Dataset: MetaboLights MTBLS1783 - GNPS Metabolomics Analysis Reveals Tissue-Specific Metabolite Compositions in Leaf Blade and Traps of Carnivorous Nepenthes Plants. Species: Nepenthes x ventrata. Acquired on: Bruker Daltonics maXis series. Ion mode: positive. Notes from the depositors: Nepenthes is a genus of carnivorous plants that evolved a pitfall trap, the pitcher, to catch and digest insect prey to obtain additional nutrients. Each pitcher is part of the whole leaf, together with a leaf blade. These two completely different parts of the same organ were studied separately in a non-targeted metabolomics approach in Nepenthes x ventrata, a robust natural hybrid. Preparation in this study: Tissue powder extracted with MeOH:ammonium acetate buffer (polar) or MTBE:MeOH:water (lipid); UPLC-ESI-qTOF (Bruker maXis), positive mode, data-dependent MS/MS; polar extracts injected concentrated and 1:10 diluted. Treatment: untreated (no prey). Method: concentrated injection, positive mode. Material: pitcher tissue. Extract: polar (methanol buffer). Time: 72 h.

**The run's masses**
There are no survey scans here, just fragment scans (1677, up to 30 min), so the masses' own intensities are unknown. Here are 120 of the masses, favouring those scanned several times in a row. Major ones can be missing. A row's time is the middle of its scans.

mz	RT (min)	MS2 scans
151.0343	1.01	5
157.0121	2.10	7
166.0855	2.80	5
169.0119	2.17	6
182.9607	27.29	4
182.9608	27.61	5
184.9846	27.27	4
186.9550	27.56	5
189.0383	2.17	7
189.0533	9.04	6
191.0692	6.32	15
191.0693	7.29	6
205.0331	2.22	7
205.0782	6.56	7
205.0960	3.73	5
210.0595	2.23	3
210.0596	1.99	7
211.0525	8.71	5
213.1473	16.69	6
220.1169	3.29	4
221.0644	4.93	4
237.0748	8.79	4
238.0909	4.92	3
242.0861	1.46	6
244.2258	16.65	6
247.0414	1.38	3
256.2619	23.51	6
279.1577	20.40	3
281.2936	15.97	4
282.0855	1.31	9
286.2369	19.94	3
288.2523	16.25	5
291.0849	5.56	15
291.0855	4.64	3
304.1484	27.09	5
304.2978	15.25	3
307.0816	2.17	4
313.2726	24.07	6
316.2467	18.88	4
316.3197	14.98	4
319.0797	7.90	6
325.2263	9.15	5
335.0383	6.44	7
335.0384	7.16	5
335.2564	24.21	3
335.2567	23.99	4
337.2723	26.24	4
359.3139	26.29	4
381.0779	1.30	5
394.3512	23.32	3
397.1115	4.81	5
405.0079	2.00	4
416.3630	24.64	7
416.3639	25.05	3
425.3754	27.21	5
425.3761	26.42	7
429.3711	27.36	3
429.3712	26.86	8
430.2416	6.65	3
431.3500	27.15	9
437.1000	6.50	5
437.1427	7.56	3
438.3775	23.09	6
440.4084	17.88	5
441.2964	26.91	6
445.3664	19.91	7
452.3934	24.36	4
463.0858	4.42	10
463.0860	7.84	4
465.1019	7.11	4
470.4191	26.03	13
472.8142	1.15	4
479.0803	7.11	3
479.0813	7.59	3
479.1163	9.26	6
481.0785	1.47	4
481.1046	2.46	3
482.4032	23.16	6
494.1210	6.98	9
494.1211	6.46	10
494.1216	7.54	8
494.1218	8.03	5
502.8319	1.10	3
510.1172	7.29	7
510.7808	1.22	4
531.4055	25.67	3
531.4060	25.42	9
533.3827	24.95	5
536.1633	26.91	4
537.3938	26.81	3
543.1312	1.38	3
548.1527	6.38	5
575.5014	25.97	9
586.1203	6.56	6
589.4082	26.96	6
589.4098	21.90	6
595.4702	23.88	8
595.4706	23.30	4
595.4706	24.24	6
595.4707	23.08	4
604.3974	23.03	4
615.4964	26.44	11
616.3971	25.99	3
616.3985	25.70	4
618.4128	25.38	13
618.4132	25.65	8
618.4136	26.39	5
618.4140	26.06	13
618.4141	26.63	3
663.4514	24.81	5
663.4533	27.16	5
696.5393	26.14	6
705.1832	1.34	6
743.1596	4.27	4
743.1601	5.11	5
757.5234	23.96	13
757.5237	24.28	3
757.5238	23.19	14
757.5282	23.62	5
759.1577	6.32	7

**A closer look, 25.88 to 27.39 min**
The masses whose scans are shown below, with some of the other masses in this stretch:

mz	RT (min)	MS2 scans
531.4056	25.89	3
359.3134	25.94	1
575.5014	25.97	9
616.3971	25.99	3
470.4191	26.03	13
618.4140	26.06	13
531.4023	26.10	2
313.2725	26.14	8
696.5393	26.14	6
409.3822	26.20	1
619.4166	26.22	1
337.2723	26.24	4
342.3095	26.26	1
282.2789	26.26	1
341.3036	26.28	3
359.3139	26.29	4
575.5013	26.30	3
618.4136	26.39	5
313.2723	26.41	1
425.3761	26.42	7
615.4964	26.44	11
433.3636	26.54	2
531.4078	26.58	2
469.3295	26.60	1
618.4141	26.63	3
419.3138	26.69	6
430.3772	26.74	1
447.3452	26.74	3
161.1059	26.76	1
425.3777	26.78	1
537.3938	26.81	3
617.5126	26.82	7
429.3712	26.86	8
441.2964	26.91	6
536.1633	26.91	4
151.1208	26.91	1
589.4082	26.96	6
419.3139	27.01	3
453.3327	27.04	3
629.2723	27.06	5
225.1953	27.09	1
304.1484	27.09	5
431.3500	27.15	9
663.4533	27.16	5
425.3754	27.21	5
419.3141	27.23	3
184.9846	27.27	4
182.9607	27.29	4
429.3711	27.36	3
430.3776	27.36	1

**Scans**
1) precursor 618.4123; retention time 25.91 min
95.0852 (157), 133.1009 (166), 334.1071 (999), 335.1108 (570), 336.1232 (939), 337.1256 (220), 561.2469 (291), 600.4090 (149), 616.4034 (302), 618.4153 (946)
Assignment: Small ions: 133.1009 C10H13+, 95.0852 C7H11+. No formula scored well. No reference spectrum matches.

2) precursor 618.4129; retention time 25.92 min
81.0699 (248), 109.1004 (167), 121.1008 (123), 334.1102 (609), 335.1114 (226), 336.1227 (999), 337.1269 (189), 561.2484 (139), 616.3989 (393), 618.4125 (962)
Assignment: Small ions: 121.1008 C9H13+, 109.1004 C8H13+, 81.0699 C6H9+. No formula scored well. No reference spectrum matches.

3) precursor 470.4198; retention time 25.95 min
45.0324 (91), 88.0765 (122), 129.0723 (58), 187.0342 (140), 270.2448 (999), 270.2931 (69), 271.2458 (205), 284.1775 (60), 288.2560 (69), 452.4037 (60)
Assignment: Ion formula C28H56NO4+; adduct and structure open. This scan alone may not settle the call.

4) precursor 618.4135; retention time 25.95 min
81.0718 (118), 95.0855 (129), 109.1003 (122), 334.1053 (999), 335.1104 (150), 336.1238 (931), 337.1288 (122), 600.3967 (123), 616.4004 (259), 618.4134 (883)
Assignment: Small ions: 109.1003 C8H13+, 95.0855 C7H11+. No formula scored well. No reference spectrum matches.

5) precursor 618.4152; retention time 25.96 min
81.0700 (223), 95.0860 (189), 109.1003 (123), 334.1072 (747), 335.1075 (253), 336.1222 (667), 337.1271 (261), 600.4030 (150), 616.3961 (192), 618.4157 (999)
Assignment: Small ions: 109.1003 C8H13+, 95.0860 C7H11+, 81.0700 C6H9+. No formula scored well. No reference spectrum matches.

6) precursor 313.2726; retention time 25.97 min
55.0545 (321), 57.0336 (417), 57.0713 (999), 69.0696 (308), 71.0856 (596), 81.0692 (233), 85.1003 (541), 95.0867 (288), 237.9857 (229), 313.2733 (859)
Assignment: Ion formula C19H37O3+; adduct and structure open. (p = 1.00). Class: Glycerolipids.
Peak formulas, by exact mass:
  55.0545 C4H7+
  57.0336 C3H5O+
  69.0696 C5H9+
  71.0856 C5H11+
  81.0692 C6H9+
  85.1003 C6H13+
  313.2733 C19H37O3+ precursor

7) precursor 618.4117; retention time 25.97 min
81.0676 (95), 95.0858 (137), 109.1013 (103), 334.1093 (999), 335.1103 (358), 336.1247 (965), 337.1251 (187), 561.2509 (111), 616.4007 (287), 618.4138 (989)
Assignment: Small ions: 109.1013 C8H13+, 95.0858 C7H11+. No formula scored well. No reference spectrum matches.

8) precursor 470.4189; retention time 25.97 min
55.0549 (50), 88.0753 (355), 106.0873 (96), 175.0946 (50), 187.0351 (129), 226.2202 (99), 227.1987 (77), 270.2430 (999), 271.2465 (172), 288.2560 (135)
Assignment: Ion formula C28H56NO4+; adduct and structure open. This scan alone may not settle the call. (p = 0.94).
Possible structures for C28H55NO4 [M+H]+ (probability):
  2-[dodecanoyl(2-hydroxyethyl)amino]ethyl dodecanoate, CCCCCCCCCCCC(=O)OCCN(CCO)C(=O)CCCCCCCCCCC 0.15
  none of these 0.85
Peak formulas, by exact mass:
  55.0549 C4H7+
  88.0753 C4H10NO+
  270.2430 C16H32NO2+

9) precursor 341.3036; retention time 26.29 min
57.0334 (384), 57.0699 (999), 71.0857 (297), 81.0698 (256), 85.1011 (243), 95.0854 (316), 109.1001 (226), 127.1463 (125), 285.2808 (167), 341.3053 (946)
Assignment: Ion formula C21H41O3+; adduct and structure open. (p = 1.00). Class: Glycerolipids.
Peak formulas, by exact mass:
  57.0334 C3H5O+
  57.0699 C4H9+
  71.0857 C5H11+
  81.0698 C6H9+
  85.1011 C6H13+
  95.0854 C7H11+
  109.1001 C8H13+
  341.3053 C21H41O3+ precursor

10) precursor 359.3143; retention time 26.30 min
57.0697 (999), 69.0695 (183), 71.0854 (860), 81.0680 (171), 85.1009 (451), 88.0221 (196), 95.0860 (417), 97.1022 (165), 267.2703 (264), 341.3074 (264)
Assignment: Level 3: C21H42O4 | [M+H]+ | MG 18:0 or isomer. (monoacylglycerol).
Peak formulas, by exact mass:
  57.0697 C4H9+
  69.0695 C5H9+
  71.0854 C5H11+
  85.1009 C6H13+
  95.0860 C7H11+

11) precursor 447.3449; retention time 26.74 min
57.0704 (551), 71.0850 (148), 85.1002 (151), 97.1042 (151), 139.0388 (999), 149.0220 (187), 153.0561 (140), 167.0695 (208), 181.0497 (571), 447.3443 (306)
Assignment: Ion formula C28H47O4+; adduct and structure open. (p = 0.98).
Peak formulas, by exact mass:
  57.0704 C4H9+
  71.0850 C5H11+
  85.1002 C6H13+
  139.0388 C7H7O3+
  149.0220 C8H5O3+
  167.0695 C9H11O3+
  181.0497 C9H9O4+
  447.3443 C28H47O4+ precursor

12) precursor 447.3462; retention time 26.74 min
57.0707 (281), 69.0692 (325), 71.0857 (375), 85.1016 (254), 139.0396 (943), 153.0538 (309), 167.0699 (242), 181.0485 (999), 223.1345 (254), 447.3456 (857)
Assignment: Best ion formula, uncertain: C28H47O4+. (p = 0.87). Class: Prenol lipids.
Peak formulas, by exact mass:
  57.0707 C4H9+
  69.0692 C5H9+
  71.0857 C5H11+
  85.1016 C6H13+
  139.0396 C7H7O3+
  153.0538 C8H9O3+
  167.0699 C9H11O3+
  181.0485 C9H9O4+
  447.3456 C28H47O4+ precursor

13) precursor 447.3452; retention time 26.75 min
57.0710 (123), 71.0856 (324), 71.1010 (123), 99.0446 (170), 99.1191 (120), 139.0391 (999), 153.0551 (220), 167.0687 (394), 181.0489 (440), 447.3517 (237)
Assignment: Ion formula C28H47O4+; adduct and structure open. (p = 0.97).
Possible structures for C28H46O4 [M+H]+ (probability):
  2,5-bis(3,7-dimethyloctoxy)terephthalaldehyde, CC(C)CCCC(C)CCOc1cc(C=O)c(OCCC(C)CCCC(C)C)cc1C=O 0.06
  bis(2-propylheptyl) benzene-1,4-dicarboxylate, CCCCCC(CCC)COC(=O)c1ccc(C(=O)OCC(CCC)CCCCC)cc1 0.06
  none of these 0.88
Peak formulas, by exact mass:
  71.0856 C5H11+
  99.0446 C5H7O2+
  139.0391 C7H7O3+
  153.0551 C8H9O3+
  181.0489 C9H9O4+

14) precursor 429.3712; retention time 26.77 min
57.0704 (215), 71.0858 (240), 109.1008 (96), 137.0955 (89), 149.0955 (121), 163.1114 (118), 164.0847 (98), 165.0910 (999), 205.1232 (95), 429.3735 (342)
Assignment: Ion formula C29H49O2+; adduct and structure open. (p = 0.99).
Peak formulas, by exact mass:
  57.0704 C4H9+
  71.0858 C5H11+
  109.1008 C8H13+
  137.0955 C9H13O+
  149.0955 C10H13O+
  163.1114 C11H15O+
  165.0910 C10H13O2+
  429.3735 C29H49O2+ precursor

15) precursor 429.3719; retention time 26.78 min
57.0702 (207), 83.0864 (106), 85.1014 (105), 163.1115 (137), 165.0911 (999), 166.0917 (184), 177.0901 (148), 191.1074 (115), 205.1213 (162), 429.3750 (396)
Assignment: Ion formula C29H49O2+; adduct and structure open. (p = 0.96).
Peak formulas, by exact mass:
  57.0702 C4H9+
  85.1014 C6H13+
  163.1115 C11H15O+
  165.0911 C10H13O2+
  177.0901 C11H13O2+
  205.1213 C13H17O2+
  429.3750 C29H49O2+ precursor

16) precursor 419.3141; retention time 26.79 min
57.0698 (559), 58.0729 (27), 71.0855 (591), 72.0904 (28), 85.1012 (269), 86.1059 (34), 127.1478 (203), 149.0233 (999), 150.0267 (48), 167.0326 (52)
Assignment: C26H42O4, seen as [M+H]+. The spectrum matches Diisononyl phthalate, C(CCCCCC(C)C)OC(=O)c1ccccc1C(=O)OCCCCCCC(C)C (MSI level 2). Regioisomers cannot be ruled out by MS2. (Benzenoids > Benzene and substituted derivatives).
Peak formulas, by exact mass:
  57.0698 C4H9+
  71.0855 C5H11+
  85.1012 C6H13+
  149.0233 C8H5O3+

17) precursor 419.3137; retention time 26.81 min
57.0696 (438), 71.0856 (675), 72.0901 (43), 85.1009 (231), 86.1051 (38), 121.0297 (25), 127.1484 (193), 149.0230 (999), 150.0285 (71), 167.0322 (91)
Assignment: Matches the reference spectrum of Diisononyl phthalate. Formula C26H42O4, ion [M+H]+, structure CC(C)CCCCCCOC(=O)c1ccccc1C(=O)OCCCCCCC(C)C. Stereochemistry is not determined. Compound class: Benzenoids / Benzene and substituted derivatives.
Peak formulas, by exact mass:
  57.0696 C4H9+
  71.0856 C5H11+
  85.1009 C6H13+
  149.0230 C8H5O3+

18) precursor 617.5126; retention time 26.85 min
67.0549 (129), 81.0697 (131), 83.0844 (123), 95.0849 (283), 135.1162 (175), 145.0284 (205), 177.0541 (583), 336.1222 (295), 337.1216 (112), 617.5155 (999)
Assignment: Ion formula C39H69O5+; adduct and structure open. (p = 0.95).
Peak formulas, by exact mass:
  67.0549 C5H7+
  81.0697 C6H9+
  95.0849 C7H11+
  135.1162 C10H15+
  145.0284 C9H5O2+
  177.0541 C10H9O3+
  617.5155 C39H69O5+ precursor

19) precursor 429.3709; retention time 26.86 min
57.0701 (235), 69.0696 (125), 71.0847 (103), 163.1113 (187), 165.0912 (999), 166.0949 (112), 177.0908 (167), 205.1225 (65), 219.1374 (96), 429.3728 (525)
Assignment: Ion formula C29H49O2+; adduct and structure open. (p = 0.99). Class: Prenol lipids.
Possible structures (probability):
  Cc1c(C)c2c(c(C)c1O)C=CC(C)(CCCC(C)CCCC(C)CCCC(C)C)O2 as [M+H]+ 0.12
  Tocopherylquinone, CC1=C(C)C(=O)C(CCC(C)(O)CCCC(C)CCCC(C)CCCC(C)C)=C(C)C1=O as [M+H-H2O]+ 0.09
  Cc1c(C)c2c(c(C)c1O)CCC(C)(CCCC(C)CCCC(C)CCCC(C)(C)O)O2 as [M+H-H2O]+ 0.04
  13-hydroxy-alpha-tocopherol, Cc1c(C)c2c(c(C)c1O)CCC(C)(CCCC(C)CCCC(C)CCCC(C)CO)O2 as [M+H-H2O]+ 0.03
  none of these 0.72
Peak formulas, by exact mass:
  57.0701 C4H9+
  69.0696 C5H9+
  71.0847 C5H11+
  163.1113 C11H15O+
  165.0912 C10H13O2+
  177.0908 C11H13O2+
  205.1225 C13H17O2+
  219.1374 C14H19O2+
  429.3728 C29H49O2+ precursor

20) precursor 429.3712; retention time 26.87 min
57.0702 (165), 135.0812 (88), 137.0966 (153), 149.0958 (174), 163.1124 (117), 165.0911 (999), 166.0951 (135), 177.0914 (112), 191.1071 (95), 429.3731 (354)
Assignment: Ion formula C29H49O2+; adduct and structure open. (p = 0.98).
Peak formulas, by exact mass:
  57.0702 C4H9+
  137.0966 C9H13O+
  149.0958 C10H13O+
  163.1124 C11H15O+
  165.0911 C10H13O2+
  177.0914 C11H13O2+
  191.1071 C12H15O2+
  429.3731 C29H49O2+ precursor

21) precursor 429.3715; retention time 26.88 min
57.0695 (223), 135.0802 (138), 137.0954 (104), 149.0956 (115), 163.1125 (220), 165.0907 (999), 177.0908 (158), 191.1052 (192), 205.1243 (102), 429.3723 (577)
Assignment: Ion formula C29H49O2+; adduct and structure open. (p = 0.99). Class: Prenol lipids.
Possible structures (probability):
  Cc1c(C)c2c(c(C)c1O)C=CC(C)(CCCC(C)CCCC(C)CCCC(C)C)O2 as [M+H]+ 0.12
  Tocopherylquinone, CC1=C(C)C(=O)C(CCC(C)(O)CCCC(C)CCCC(C)CCCC(C)C)=C(C)C1=O as [M+H-H2O]+ 0.09
  Cc1c(C)c2c(c(C)c1O)CCC(C)(CCCC(C)CCCC(C)CCCC(C)(C)O)O2 as [M+H-H2O]+ 0.04
  13-hydroxy-alpha-tocopherol, Cc1c(C)c2c(c(C)c1O)CCC(C)(CCCC(C)CCCC(C)CCCC(C)CO)O2 as [M+H-H2O]+ 0.03
  none of these 0.72
Peak formulas, by exact mass:
  57.0695 C4H9+
  135.0802 C9H11O+
  137.0954 C9H13O+
  149.0956 C10H13O+
  165.0907 C10H13O2+
  177.0908 C11H13O2+
  191.1052 C12H15O2+
  429.3723 C29H49O2+ precursor

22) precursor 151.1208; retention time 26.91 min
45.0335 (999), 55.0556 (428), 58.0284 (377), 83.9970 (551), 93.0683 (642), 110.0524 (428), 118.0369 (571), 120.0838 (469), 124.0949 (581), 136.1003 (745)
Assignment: No formula scored well. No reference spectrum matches.

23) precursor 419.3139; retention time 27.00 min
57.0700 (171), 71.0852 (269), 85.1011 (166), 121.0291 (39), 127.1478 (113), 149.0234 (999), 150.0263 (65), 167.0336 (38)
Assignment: Level 2: Diisononyl phthalate | C26H42O4 | [M+H]+ | CC(C)CCCCCCOC(=O)c1ccccc1C(=O)OCCCCCCC(C)C The spectrum does not separate it from Maxacalcitol (C=C1C(=CC=C2CCCC3(C)C2CCC3C(C)OCCC(C)(C)O)CC(O)CC1O). (Benzenoids / Benzene and substituted derivatives).
Peak formulas, by exact mass:
  57.0700 C4H9+
  71.0852 C5H11+
  85.1011 C6H13+
  121.0291 C7H5O2+
  149.0234 C8H5O3+

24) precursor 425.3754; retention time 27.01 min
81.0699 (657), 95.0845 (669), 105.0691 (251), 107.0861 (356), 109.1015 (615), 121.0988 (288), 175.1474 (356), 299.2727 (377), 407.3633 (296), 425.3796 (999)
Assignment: Ion formula C30H49O+; adduct and structure open. (p = 0.96).
Peak formulas, by exact mass:
  81.0699 C6H9+
  95.0845 C7H11+
  105.0691 C8H9+
  107.0861 C8H11+
  109.1015 C8H13+
  175.1474 C13H19+
  299.2727 C22H35+
  425.3796 C30H49O+ precursor

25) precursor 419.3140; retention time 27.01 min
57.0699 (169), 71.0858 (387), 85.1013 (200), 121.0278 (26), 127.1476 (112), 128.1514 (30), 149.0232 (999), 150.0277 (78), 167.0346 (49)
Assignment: Best formula C26H42O4 as [M+H]+; not identified further.
Peak formulas, by exact mass:
  57.0699 C4H9+
  71.0858 C5H11+
  85.1013 C6H13+
  127.1476 C9H19+
  149.0232 C8H5O3+

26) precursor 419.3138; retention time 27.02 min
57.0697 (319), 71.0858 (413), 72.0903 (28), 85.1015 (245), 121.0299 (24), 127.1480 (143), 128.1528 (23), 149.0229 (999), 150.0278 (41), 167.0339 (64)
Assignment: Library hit: Diisononyl phthalate; C26H42O4; [M+H]+; CC(C)CCCCCCOC(=O)c1ccccc1C(=O)OCCCCCCC(C)C. Stereochemistry is not determined. Class: Benzenoids > Benzene and substituted derivatives.
Peak formulas, by exact mass:
  57.0697 C4H9+
  71.0858 C5H11+
  85.1015 C6H13+
  149.0229 C8H5O3+

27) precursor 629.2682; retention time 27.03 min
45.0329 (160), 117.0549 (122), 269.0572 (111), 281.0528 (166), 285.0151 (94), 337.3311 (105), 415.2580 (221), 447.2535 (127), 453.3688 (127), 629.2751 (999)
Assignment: Small ions: 117.0549 C5H9O3+, 45.0329 C2H5O+. No formula scored well. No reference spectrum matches.

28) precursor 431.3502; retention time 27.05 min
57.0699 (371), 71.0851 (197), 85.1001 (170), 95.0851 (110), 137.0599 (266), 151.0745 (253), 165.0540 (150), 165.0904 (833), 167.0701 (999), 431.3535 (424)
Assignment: Best ion formula, uncertain: C28H47O3+. (p = 0.78).
Peak formulas, by exact mass:
  57.0699 C4H9+
  71.0851 C5H11+
  85.1001 C6H13+
  95.0851 C7H11+
  137.0599 C8H9O2+
  151.0745 C9H11O2+
  165.0540 C9H9O3+
  165.0904 C10H13O2+
  167.0701 C9H11O3+
  431.3535 C28H47O3+ precursor

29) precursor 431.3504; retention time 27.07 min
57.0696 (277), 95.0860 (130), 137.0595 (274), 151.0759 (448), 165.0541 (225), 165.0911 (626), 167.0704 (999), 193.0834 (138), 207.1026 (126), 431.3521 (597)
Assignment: Best ion formula, uncertain: C28H47O3+. (p = 0.78).
Peak formulas, by exact mass:
  57.0696 C4H9+
  95.0860 C7H11+
  137.0595 C8H9O2+
  151.0759 C9H11O2+
  165.0541 C9H9O3+
  165.0911 C10H13O2+
  167.0704 C9H11O3+
  431.3521 C28H47O3+ precursor

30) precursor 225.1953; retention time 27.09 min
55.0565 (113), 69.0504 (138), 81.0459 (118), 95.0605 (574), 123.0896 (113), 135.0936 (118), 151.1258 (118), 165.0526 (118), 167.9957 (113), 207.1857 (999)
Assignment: Ion C13H25N2O+, likely [M+H]+ of C13H24N2O; structure open. (p = 0.78).
Peak formulas, by exact mass:
  95.0605 C5H7N2+
  207.1857 C13H23N2+ (loss of H2O)

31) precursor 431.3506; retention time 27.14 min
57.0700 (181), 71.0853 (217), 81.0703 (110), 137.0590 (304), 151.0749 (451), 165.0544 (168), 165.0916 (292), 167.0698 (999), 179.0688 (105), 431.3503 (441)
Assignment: Best ion formula, uncertain: C28H47O3+. (p = 0.78).
Peak formulas, by exact mass:
  57.0700 C4H9+
  71.0853 C5H11+
  81.0703 C6H9+
  137.0590 C8H9O2+
  151.0749 C9H11O2+
  165.0544 C9H9O3+
  165.0916 C10H13O2+
  167.0698 C9H11O3+
  431.3503 C28H47O3+ precursor

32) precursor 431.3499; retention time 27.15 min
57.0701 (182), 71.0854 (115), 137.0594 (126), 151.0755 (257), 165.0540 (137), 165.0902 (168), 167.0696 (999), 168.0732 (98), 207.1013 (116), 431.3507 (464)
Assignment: Ion formula C28H47O3+; adduct and structure open. (p = 0.99).
Peak formulas, by exact mass:
  57.0701 C4H9+
  71.0854 C5H11+
  137.0594 C8H9O2+
  151.0755 C9H11O2+
  165.0540 C9H9O3+
  165.0902 C10H13O2+
  167.0696 C9H11O3+
  207.1013 C12H15O3+
  431.3507 C28H47O3+ precursor

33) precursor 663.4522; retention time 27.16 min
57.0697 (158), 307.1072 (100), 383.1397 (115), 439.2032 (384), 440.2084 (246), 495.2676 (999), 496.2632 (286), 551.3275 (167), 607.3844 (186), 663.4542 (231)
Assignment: Formula C42H63O4P, ion [M+H]+. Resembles Tris(2,4-di-tert-butylphenyl)phosphate (CC(C)(C)c1ccc(OP(=O)(Oc2ccc(C(C)(C)C)cc2C(C)(C)C)Oc2ccc(C(C)(C)C)cc2C(C)(C)C)c(C(C)(C)C)c1) but not peak for peak; possibly an isomer. Class: Organic acids and derivatives > Organic phosphoric acids and derivatives.
Peak formulas, by exact mass:
  383.1397 C22H24O4P+
  439.2032 C26H32O4P+
  440.2084 C26H33O4P+•
  495.2676 C30H40O4P+
  551.3275 C34H48O4P+
  663.4542 C42H64O4P+ precursor

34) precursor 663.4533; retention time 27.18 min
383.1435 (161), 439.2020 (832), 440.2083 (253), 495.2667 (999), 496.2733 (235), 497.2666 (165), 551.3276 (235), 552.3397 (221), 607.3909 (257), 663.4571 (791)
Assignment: Tentative: Tris(2,4-di-tert-butylphenyl)phosphate (C42H63O4P, [M+H]+), CC(C)(C)c1cc(C(C)(C)C)ccc1OP(=O)(Oc1ccc(C(C)(C)C)cc1C(C)(C)C)Oc1ccc(C(C)(C)C)cc1C(C)(C)C, or a close isomer. Compound class: Organic acids and derivatives > Organic phosphoric acids and derivatives.
Peak formulas, by exact mass:
  439.2020 C26H32O4P+
  495.2667 C30H40O4P+
  496.2733 C30H41O4P+•
  551.3276 C34H48O4P+
  607.3909 C38H56O4P+ (loss of C4H8)
  663.4571 C42H64O4P+ precursor

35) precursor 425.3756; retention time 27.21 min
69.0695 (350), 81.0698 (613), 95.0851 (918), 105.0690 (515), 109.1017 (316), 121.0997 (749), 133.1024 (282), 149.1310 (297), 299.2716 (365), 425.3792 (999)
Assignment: Ion formula C30H49O+; adduct and structure open. (p = 1.00). Class: Prenol lipids.
Peak formulas, by exact mass:
  69.0695 C5H9+
  81.0698 C6H9+
  95.0851 C7H11+
  105.0690 C8H9+
  109.1017 C8H13+
  299.2716 C22H35+
  425.3792 C30H49O+ precursor

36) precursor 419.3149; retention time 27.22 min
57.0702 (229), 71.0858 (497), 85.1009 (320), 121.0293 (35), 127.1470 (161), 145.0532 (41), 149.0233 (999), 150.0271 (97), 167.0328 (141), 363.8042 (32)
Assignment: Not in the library, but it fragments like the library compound (CC(CC(=O)OCC=CCO)C1CCC2C3CCC4CC(O)CCC4(C)C3CCC12C) offset by -14.0157 = -CH2. (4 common, 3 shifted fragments) Ion C26H43O4+, neutral C26H42O4. The scaffold is a hypothesis.
Peak formulas, by exact mass:
  57.0702 C4H9+
  71.0858 C5H11+
  85.1009 C6H13+
  127.1470 C9H19+
  149.0233 C8H5O3+
  167.0328 C8H7O4+

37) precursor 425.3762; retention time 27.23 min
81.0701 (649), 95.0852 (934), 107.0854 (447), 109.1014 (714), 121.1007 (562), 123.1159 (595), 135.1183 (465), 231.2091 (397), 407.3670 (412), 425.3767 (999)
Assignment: Ion formula C30H49O+; adduct and structure open. (p = 1.00).
Possible structures (probability):
  Betulin, C=C(C)C1CCC2(CO)CCC3(C)C(CCC4C5(C)CCC(O)C(C)(C)C5CCC43C)C12 as [M+H-H2O]+ 0.13
  Lupenone, C=C(C)C1CCC2(C)CCC3(C)C(CCC4C5(C)CCC(=O)C(C)(C)C5CCC43C)C12 as [M+H]+ 0.04
  none of these 0.83
Peak formulas, by exact mass:
  81.0701 C6H9+
  95.0852 C7H11+
  107.0854 C8H11+
  109.1014 C8H13+
  121.1007 C9H13+
  123.1159 C9H15+
  231.2091 C17H27+
  407.3670 C30H47+ (loss of H2O)
  425.3767 C30H49O+ precursor

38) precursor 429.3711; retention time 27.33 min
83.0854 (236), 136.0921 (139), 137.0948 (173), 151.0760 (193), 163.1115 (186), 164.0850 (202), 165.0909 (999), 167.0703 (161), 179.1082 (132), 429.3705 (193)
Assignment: Ion formula C29H49O2+; adduct and structure open. (p = 0.99).
Peak formulas, by exact mass:
  83.0854 C6H11+
  137.0948 C9H13O+
  151.0760 C9H11O2+
  163.1115 C11H15O+
  165.0909 C10H13O2+
  429.3705 C29H49O2+ precursor

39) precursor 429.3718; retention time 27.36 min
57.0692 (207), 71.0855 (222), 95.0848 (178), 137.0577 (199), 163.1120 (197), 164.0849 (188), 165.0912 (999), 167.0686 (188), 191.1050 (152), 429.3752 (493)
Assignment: Ion formula C29H49O2+; adduct and structure open. (p = 0.95).
Peak formulas, by exact mass:
  57.0692 C4H9+
  71.0855 C5H11+
  95.0848 C7H11+
  163.1120 C11H15O+
  165.0912 C10H13O2+
  429.3752 C29H49O2+ precursor

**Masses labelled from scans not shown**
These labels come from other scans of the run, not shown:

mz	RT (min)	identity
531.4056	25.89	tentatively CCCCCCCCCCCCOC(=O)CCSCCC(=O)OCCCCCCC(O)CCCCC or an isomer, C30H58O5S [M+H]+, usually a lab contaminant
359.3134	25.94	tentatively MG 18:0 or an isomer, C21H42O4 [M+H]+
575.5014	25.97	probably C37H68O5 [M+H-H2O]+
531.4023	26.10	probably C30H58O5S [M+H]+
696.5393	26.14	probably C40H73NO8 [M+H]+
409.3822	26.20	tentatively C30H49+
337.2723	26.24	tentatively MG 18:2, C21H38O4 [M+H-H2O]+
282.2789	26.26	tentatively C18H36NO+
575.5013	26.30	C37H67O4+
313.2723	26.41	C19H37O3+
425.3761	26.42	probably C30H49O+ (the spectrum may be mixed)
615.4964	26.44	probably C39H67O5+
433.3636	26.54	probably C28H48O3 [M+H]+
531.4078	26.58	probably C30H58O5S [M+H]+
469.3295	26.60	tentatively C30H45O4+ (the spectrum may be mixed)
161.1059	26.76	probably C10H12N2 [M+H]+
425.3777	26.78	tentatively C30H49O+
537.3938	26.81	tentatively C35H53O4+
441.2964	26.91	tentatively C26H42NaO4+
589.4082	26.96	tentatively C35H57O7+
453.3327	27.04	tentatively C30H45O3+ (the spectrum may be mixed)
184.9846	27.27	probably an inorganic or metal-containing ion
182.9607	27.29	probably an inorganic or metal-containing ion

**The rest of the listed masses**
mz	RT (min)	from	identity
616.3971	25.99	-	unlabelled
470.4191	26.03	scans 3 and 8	probably C28H56NO4+
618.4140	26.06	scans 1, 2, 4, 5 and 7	unlabelled
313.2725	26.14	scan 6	C19H37O3+
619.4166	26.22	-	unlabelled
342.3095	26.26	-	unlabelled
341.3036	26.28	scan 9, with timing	probably [M+H-H2O]+ of the molecule that gives 359.3139 (tentatively MG 18:0 or an isomer)
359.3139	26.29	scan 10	tentatively MG 18:0 or an isomer, C21H42O4 [M+H]+
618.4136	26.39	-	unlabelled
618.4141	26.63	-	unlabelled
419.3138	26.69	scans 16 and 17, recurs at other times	putatively Diisononyl phthalate or an isomer, C26H42O4 [M+H]+, usually a lab contaminant (perhaps background, or a peak's tail)
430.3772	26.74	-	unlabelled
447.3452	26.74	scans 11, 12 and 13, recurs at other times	C28H47O4+ (perhaps background, or a peak's tail)
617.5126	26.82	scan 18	C39H69O5+
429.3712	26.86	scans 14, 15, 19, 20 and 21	C29H49O2+
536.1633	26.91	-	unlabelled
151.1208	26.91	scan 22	unlabelled
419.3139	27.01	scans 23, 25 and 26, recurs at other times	putatively Diisononyl phthalate or an isomer, C26H42O4 [M+H]+, usually a lab contaminant (perhaps background, or a peak's tail)
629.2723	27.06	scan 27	unlabelled
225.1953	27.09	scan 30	probably C13H24N2O [M+H]+
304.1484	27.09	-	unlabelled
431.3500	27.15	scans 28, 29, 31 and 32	tentatively C28H47O3+
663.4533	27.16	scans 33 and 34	tentatively Tris(2,4-di-tert-butylphenyl)phosphate or an isomer, C42H63O4P [M+H]+, usually a lab contaminant
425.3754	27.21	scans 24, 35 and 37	C30H49O+
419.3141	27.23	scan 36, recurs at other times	C26H43O4+ (perhaps background, or a peak's tail)
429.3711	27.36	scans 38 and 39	C29H49O2+
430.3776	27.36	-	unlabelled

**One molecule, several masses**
- At 26.29 min, 2 masses probably come from one molecule, tentatively MG 18:0 or an isomer (C21H42O4): 359.3139 [M+H]+ and 341.3036 [M+H-H2O]+.